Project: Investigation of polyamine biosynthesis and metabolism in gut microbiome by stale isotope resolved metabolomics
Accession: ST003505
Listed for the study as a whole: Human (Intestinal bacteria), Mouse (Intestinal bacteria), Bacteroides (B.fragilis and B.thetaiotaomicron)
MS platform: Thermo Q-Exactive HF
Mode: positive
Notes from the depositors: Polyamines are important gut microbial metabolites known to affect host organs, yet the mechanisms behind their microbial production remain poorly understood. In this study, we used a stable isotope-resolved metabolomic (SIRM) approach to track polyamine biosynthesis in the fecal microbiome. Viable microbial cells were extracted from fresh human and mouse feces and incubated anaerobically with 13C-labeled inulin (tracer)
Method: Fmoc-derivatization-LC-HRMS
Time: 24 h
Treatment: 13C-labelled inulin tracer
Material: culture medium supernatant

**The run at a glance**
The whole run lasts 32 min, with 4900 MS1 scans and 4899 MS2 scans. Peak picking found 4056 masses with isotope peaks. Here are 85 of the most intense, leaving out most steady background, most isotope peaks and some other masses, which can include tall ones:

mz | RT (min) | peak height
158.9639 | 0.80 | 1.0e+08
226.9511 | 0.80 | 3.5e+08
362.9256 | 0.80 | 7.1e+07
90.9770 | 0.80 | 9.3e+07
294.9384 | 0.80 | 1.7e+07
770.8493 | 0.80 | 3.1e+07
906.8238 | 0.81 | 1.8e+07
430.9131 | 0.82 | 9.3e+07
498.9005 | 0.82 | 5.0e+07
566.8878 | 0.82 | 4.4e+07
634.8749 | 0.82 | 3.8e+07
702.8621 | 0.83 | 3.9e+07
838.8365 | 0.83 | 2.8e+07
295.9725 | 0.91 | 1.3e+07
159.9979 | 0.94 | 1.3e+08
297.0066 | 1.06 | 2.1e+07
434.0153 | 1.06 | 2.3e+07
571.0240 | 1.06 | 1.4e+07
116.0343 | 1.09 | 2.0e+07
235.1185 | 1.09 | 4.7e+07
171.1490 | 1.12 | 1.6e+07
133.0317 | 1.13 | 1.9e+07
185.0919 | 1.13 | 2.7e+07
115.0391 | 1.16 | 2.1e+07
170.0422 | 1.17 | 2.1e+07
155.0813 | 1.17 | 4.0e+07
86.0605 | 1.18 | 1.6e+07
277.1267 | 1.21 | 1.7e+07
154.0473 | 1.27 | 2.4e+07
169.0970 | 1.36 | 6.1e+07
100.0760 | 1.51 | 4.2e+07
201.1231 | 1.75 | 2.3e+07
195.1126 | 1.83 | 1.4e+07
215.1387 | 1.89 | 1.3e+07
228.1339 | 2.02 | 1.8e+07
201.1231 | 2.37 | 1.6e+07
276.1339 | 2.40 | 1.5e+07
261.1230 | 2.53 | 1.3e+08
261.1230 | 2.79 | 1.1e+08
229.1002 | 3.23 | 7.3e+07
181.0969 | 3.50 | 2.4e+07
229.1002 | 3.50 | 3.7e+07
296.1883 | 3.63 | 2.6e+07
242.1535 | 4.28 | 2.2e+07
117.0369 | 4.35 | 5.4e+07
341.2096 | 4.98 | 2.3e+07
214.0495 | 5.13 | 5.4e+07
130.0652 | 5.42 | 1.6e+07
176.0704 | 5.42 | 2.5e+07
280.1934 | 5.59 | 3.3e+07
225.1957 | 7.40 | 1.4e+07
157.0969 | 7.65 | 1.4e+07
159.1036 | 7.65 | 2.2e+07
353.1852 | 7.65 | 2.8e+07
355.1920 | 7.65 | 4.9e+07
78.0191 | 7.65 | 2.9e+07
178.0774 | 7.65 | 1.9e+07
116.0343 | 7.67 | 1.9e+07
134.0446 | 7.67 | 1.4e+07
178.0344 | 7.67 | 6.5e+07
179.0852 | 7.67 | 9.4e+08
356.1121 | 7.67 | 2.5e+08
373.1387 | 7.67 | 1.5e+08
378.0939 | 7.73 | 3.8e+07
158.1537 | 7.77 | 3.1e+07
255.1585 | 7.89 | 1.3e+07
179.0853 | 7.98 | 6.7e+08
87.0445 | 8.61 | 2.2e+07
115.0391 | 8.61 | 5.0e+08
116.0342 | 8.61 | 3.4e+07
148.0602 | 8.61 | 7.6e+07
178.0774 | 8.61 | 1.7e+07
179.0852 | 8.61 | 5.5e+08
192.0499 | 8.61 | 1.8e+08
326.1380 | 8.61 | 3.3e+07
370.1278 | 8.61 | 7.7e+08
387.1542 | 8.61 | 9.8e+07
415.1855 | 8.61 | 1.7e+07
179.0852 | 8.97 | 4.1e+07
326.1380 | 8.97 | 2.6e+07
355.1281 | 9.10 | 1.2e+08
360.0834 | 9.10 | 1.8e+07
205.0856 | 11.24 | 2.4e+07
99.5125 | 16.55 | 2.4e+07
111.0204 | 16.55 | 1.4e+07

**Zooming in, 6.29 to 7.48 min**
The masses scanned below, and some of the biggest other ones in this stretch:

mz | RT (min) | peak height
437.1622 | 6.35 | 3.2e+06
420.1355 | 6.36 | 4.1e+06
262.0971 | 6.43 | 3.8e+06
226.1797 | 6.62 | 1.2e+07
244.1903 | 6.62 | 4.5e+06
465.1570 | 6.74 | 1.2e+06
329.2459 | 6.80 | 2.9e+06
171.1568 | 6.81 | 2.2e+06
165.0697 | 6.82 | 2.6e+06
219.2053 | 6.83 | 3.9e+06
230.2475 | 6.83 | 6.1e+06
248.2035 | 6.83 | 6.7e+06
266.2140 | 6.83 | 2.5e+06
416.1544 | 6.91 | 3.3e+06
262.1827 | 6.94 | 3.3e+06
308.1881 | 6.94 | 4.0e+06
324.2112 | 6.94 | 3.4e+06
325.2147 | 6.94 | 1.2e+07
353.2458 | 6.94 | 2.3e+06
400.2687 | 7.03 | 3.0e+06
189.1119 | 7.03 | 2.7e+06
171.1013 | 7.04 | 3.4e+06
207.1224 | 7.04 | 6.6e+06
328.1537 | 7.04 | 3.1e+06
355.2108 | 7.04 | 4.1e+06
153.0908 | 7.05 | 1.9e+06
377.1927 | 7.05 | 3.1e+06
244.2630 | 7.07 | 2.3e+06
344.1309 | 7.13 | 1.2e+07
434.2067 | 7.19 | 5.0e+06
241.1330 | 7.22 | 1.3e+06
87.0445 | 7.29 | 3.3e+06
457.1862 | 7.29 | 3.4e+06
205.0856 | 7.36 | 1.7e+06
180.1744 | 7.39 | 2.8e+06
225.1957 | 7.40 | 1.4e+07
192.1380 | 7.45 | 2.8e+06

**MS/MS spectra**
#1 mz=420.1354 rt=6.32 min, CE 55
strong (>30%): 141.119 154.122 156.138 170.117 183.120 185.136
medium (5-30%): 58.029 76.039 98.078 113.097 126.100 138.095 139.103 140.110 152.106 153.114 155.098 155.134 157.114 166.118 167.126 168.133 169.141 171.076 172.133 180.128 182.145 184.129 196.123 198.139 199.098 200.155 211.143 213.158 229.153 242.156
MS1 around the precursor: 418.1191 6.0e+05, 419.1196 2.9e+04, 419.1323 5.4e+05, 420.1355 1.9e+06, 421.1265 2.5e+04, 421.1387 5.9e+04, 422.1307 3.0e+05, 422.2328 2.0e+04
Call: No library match. Formula: undetermined. By mass alone: 172.133 C9H18NO2+, 153.114 C7H13N4+, 76.039 C2H6NO2+, 58.029 C2H4NO+.

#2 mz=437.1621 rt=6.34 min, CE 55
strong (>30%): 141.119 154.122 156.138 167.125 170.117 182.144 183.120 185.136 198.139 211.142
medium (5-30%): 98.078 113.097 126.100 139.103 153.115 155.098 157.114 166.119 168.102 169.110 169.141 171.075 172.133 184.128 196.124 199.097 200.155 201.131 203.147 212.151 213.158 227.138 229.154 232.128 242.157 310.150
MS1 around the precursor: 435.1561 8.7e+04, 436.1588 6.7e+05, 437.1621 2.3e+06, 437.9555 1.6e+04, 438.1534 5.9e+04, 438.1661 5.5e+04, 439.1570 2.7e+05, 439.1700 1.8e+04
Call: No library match. Formula: undetermined. By mass alone: 113.097 C7H13O+.

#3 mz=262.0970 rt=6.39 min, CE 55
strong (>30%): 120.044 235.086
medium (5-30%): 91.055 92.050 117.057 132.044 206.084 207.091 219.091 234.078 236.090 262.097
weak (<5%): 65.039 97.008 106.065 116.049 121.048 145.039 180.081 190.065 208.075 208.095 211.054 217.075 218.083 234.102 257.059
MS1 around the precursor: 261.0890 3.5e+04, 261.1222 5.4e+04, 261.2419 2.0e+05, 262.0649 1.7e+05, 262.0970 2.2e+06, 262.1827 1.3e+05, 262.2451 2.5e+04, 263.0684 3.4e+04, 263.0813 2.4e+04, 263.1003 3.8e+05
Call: Likely formula C16H11N3O ([M+H]+, ion C16H12N3O+). (p = 0.98).
Structure candidates for C16H11N3O [M+H]+, most likely first: 3-phenyl-4H-pyrazolo[1,5-a]quinazolin-5-one, O=c1[nH]c2c(-c3ccccc3)cnn2c2ccccc12 (0.05); N#CC(c1ccccc1)c1nc2ccccc2c(=O)[nH]1 (in silico) (0.04); 3-(1H-indol-3-yl)quinazolin-4-one, O=c1c2ccccc2ncn1-c1c[nH]c2ccccc12 (0.04); 2-(1H-indol-3-yl)quinazolin-4-(3H)-one, O=c1[nH]c(-c2c[nH]c3ccccc23)nc2ccccc12 (0.03); none of these (0.84)
Peak formulas, by exact mass: m/z 262.097 precursor; m/z 235.086 C15H11N2O+; m/z 219.091 C15H11N2+; m/z 207.091 C14H11N2+; m/z 206.084 C14H10N2+•; m/z 145.039 C8H5N2O+; m/z 132.044 C8H6NO+; m/z 120.044 C7H6NO+; m/z 92.050 C6H6N+; m/z 91.055 C7H7+; m/z 65.039 C5H5+

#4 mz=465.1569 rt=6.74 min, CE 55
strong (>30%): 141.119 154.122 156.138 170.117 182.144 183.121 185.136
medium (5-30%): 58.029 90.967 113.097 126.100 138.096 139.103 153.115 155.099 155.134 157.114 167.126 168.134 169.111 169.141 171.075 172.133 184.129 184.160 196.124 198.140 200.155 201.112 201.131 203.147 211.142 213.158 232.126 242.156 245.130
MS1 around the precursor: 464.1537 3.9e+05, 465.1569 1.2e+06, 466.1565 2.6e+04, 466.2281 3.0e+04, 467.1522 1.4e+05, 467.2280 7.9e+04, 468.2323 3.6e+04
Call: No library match. Formula: undetermined. By mass alone: 58.029 C2H4NO+.

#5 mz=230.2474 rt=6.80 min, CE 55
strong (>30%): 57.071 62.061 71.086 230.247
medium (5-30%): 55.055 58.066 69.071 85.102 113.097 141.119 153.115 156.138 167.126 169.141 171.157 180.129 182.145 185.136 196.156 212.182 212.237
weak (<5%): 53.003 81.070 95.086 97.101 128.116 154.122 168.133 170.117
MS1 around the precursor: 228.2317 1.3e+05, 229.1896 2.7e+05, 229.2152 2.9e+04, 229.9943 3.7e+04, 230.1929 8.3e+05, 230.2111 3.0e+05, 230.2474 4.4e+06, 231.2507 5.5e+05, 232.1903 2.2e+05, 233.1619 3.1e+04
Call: Likely formula C14H31NO ([M+H]+, ion C14H32NO+). (p = 0.79).
Peak formulas, by exact mass: m/z 230.247 precursor; m/z 212.237 C14H30N+; m/z 113.097 C7H13O+; m/z 85.102 C6H13+; m/z 71.086 C5H11+; m/z 69.071 C5H9+; m/z 62.061 C2H8NO+; m/z 58.066 C3H8N+; m/z 57.071 C4H9+; m/z 55.055 C4H7+

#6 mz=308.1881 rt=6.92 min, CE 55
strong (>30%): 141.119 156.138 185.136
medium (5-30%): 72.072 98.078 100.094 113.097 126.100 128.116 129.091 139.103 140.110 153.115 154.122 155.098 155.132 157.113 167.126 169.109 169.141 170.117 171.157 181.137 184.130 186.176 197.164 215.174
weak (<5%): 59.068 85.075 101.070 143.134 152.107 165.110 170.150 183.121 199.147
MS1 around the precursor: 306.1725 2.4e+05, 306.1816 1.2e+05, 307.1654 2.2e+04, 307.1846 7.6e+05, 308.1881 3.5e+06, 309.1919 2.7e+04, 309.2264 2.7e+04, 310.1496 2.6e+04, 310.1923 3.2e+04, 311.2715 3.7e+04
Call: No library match. Formula: undetermined. By mass alone: 129.091 C7H13O2+.

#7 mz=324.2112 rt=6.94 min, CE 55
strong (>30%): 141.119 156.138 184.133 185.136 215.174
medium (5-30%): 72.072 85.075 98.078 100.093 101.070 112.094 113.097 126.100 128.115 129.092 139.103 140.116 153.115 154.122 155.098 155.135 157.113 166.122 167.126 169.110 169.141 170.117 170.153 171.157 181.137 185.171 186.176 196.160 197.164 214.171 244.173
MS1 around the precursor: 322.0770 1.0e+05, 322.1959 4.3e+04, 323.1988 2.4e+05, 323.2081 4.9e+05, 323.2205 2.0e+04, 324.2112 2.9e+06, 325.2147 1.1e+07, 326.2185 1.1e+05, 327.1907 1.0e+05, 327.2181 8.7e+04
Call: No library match. Formula: undetermined. By mass alone: 166.122 C10H16NO+.

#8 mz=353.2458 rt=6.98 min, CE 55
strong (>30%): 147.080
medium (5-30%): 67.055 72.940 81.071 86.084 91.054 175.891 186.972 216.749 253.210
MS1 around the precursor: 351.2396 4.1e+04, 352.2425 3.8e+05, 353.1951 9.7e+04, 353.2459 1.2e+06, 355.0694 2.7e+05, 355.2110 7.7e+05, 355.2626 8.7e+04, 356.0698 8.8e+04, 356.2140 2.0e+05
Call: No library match. Tentative formulas, best first: C16H37N2O4S+, score 0.12. By mass alone: 147.080 C10H11O+, 91.054 C7H7+. Often a marker: 91.054 (benzyl or tropylium); isomers are possible.

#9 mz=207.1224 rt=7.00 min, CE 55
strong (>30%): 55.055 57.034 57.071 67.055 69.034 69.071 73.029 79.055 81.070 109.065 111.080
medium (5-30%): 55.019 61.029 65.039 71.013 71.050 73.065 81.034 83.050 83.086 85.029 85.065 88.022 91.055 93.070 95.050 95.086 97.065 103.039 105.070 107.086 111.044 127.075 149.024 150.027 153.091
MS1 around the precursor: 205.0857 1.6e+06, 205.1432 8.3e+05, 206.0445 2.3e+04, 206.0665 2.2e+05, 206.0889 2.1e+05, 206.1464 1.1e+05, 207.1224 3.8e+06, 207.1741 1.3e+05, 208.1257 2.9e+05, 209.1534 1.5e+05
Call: Likely formula C9H18O5 ([M+H]+, ion C9H19O5+). (p = 0.94).
Structure candidates for C9H18O5 [M+H]+, most likely first: 2-(hydroxymethyl)-6-propan-2-yloxane-3,4,5-triol, CC(C)C1OC(CO)C(O)C(O)C1O (0.11); 2-(1,2-dihydroxyethyl)-5-propan-2-yloxolane-3,4-diol, CC(C)C1OC(C(O)CO)C(O)C1O (0.04); none of these (0.85)
Peak formulas, by exact mass: m/z 153.091 C9H13O2+; m/z 127.075 C7H11O2+; m/z 111.080 C7H11O+; m/z 111.044 C6H7O2+; m/z 109.065 C7H9O+; m/z 107.086 C8H11+; m/z 105.070 C8H9+; m/z 103.039 C4H7O3+; m/z 97.065 C6H9O+; m/z 95.086 C7H11+; m/z 95.050 C6H7O+; m/z 93.070 C7H9+; m/z 91.055 C7H7+; m/z 85.065 C5H9O+; m/z 85.029 C4H5O2+; m/z 83.086 C6H11+; m/z 83.050 C5H7O+; m/z 81.070 C6H9+; m/z 81.034 C5H5O+; m/z 79.055 C6H7+; m/z 73.065 C4H9O+; m/z 73.029 C3H5O2+; m/z 71.050 C4H7O+; m/z 71.013 C3H3O2+; m/z 69.071 C5H9+; m/z 69.034 C4H5O+; m/z 67.055 C5H7+; m/z 65.039 C5H5+; m/z 61.029 C2H5O2+; m/z 57.071 C4H9+; m/z 57.034 C3H5O+; m/z 55.055 C4H7+; m/z 55.019 C3H3O+

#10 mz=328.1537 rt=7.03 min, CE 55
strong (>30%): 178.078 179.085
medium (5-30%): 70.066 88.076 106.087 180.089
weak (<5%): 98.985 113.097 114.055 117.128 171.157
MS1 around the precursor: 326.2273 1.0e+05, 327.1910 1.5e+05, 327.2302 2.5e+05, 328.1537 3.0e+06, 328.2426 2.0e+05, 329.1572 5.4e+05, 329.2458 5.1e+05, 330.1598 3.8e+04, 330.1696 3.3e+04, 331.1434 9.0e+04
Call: Likely formula C19H21NO4 ([M+H]+, ion C19H22NO4+). (p = 0.98). Class: Fluorenes.
Structure candidates for C19H21NO4 [M+H]+, most likely first: CC(O)C(CO)NC(=O)OCC1c2ccccc2-c2ccccc21 (0.45); 9H-fluoren-9-ylmethyl N,N-bis(2-hydroxyethyl)carbamate, O=C(OCC1c2ccccc2-c2ccccc21)N(CCO)CCO (0.21); none of these (0.34)
Peak formulas, by exact mass: m/z 179.085 C14H11+; m/z 178.078 C14H10+•; m/z 114.055 C5H8NO2+; m/z 106.087 C4H12NO2+; m/z 88.076 C4H10NO+; m/z 70.066 C4H8N+

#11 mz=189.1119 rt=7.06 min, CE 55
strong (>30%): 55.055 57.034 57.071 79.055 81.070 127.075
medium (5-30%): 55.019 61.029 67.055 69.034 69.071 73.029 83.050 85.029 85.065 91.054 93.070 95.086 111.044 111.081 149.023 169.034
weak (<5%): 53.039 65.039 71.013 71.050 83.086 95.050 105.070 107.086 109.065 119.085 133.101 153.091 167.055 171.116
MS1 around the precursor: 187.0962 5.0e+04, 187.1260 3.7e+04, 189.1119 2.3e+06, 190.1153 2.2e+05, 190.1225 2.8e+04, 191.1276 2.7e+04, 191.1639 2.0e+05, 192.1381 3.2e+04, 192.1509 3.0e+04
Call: Appears at about the same time as scan 9, and the two masses fit one molecule, C9H18O5, as [M+H]+ there and [M+H-H2O]+ here. So this ion is probably C9H17O4+.
Peak formulas, by exact mass: m/z 153.091 C9H13O2+; m/z 127.075 C7H11O2+; m/z 111.081 C7H11O+; m/z 111.044 C6H7O2+; m/z 95.086 C7H11+; m/z 93.070 C7H9+; m/z 91.054 C7H7+; m/z 85.065 C5H9O+; m/z 85.029 C4H5O2+; m/z 83.050 C5H7O+; m/z 81.070 C6H9+; m/z 79.055 C6H7+; m/z 73.029 C3H5O2+; m/z 71.050 C4H7O+; m/z 69.071 C5H9+; m/z 69.034 C4H5O+; m/z 67.055 C5H7+; m/z 61.029 C2H5O2+; m/z 57.071 C4H9+; m/z 57.034 C3H5O+; m/z 55.055 C4H7+; m/z 55.019 C3H3O+

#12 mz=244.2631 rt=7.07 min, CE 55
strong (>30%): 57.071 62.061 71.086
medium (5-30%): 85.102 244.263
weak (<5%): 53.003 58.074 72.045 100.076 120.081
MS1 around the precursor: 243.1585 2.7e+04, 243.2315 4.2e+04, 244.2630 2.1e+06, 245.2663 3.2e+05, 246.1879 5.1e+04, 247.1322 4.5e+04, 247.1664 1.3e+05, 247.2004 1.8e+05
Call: Likely formula C15H33NO ([M+H]+, ion C15H34NO+). (p = 0.98).
Structure candidates for C15H33NO [M+H]+, most likely first: 2-(tridecan-2-ylamino)ethanol, CCCCCCCCCCCC(C)NCCO (0.16); none of these (0.84)
Peak formulas, by exact mass: m/z 244.263 precursor; m/z 85.102 C6H13+; m/z 71.086 C5H11+; m/z 62.061 C2H8NO+; m/z 57.071 C4H9+

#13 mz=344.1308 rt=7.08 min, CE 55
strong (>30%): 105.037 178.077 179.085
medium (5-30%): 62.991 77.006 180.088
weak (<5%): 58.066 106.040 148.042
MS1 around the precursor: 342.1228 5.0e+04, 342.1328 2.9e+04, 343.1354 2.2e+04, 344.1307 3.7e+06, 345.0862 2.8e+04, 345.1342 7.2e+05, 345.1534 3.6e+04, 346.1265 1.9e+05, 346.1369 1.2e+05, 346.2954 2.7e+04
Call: Composition C19H22NO3S+; not identified further. (p = 0.96). Class: Fluorenes.
Peak formulas, by exact mass: m/z 179.085 C14H11+; m/z 178.077 C14H10+•; m/z 105.037 C4H9OS+; m/z 77.006 C2H5OS+; m/z 62.991 CH3OS+

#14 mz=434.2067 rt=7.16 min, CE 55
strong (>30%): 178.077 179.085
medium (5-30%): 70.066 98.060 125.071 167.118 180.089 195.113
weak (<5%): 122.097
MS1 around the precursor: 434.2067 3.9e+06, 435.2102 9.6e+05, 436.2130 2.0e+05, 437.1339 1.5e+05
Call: Likely formula C25H27N3O4 ([M+H]+, ion C25H28N3O4+). (p = 0.78). Class: Fluorenes.
Structure candidates for C25H27N3O4 [M+H]+, most likely first: O=C(NCCCC1NC(=O)C2CCCN2C1=O)OCC1c2ccccc2-c2ccccc21 (in silico) (0.20); none of these (0.80)
Peak formulas, by exact mass: m/z 195.113 C10H15N2O2+; m/z 179.085 C14H11+; m/z 178.077 C14H10+•; m/z 167.118 C9H15N2O+; m/z 125.071 C6H9N2O+; m/z 98.060 C5H8NO+; m/z 70.066 C4H8N+

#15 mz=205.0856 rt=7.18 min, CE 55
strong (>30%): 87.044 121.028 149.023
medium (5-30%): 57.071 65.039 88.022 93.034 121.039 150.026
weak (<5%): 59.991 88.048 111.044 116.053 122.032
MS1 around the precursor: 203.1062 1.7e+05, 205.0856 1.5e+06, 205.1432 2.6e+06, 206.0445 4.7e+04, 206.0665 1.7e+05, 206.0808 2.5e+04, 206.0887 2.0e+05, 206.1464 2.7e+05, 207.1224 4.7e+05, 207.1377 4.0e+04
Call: Composition C12H13O3+; not identified further. (p = 1.00). Class: Benzene and substituted derivatives.
Peak formulas, by exact mass: m/z 149.023 C8H5O3+; m/z 121.028 C7H5O2+; m/z 111.044 C6H7O2+; m/z 93.034 C6H5O+; m/z 87.044 C4H7O2+; m/z 65.039 C5H5+; m/z 57.071 C4H9+

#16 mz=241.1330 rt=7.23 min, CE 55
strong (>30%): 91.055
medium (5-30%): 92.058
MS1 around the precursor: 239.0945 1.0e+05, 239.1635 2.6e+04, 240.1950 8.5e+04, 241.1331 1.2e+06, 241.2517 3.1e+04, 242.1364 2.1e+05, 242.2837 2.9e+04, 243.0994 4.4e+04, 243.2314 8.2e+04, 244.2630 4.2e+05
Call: Tentatively 1,3-Dibenzylurea, O=C(NCc1ccccc1)NCc1ccccc1 (C15H16N2O, [M+H]+). (p = 0.52). Class: Benzene and substituted derivatives.
Structure candidates for C15H16N2O [M+H]+, most likely first: 1,3-Dibenzylurea, O=C(NCc1ccccc1)NCc1ccccc1 (0.52); none of these (0.48)
Peak formulas, by exact mass: m/z 91.055 C7H7+

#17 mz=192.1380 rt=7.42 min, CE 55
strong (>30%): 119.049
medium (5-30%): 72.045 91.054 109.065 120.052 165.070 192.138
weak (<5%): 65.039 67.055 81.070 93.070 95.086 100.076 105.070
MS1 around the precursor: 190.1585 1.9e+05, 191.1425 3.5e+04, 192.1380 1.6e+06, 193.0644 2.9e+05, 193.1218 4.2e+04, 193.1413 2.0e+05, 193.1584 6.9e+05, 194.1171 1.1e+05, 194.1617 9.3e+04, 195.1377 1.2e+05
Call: Composition C12H18NO+; not identified further. (p = 1.00). Class: Benzene and substituted derivatives.
Peak formulas, by exact mass: m/z 192.138 precursor; m/z 119.049 C8H7O+; m/z 109.065 C7H9O+; m/z 100.076 C5H10NO+; m/z 91.054 C7H7+; m/z 72.045 C3H6NO+; m/z 67.055 C5H7+

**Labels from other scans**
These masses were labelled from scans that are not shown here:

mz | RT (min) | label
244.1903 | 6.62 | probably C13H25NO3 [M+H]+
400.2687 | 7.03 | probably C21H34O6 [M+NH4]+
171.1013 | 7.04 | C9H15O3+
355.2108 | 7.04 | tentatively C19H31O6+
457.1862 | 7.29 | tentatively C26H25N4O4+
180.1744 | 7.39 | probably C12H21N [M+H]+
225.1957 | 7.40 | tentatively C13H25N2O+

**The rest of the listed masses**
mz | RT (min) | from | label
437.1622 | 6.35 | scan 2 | no label
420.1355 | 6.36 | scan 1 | no label
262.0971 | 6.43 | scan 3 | probably C16H11N3O [M+H]+
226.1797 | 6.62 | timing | probably [M+H-H2O]+ of the molecule that gives 244.1903 (C13H25NO3)
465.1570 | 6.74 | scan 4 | no label
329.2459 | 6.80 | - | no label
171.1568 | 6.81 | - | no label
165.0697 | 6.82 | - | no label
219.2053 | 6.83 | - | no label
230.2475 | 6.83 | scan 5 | probably C14H31NO [M+H]+
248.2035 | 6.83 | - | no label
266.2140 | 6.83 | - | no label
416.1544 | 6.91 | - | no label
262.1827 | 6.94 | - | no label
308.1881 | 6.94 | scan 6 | no label
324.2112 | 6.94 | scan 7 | no label
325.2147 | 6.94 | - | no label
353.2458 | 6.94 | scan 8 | no label
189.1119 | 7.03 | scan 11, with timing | probably [M+H-H2O]+ of the molecule that gives 207.1224 (C9H18O5)
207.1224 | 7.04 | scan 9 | probably C9H18O5 [M+H]+
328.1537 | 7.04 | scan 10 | probably C19H21NO4 [M+H]+
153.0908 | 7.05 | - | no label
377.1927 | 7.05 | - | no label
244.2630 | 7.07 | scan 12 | probably C15H33NO [M+H]+
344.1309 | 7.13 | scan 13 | C19H22NO3S+
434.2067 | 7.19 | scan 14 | probably C25H27N3O4 [M+H]+
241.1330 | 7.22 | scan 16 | tentatively 1,3-Dibenzylurea, C15H16N2O [M+H]+
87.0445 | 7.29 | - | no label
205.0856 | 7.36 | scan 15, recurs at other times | C12H13O3+ (perhaps background, or a peak's tail)
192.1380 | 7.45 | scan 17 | C12H18NO+

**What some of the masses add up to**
- At 6.62 min, 2 masses probably come from one molecule, C13H25NO3: 244.1903 [M+H]+ and 226.1797 [M+H-H2O]+.
- At 7.04 min, 2 masses probably come from one molecule, C9H18O5: 207.1224 [M+H]+ and 189.1119 [M+H-H2O]+.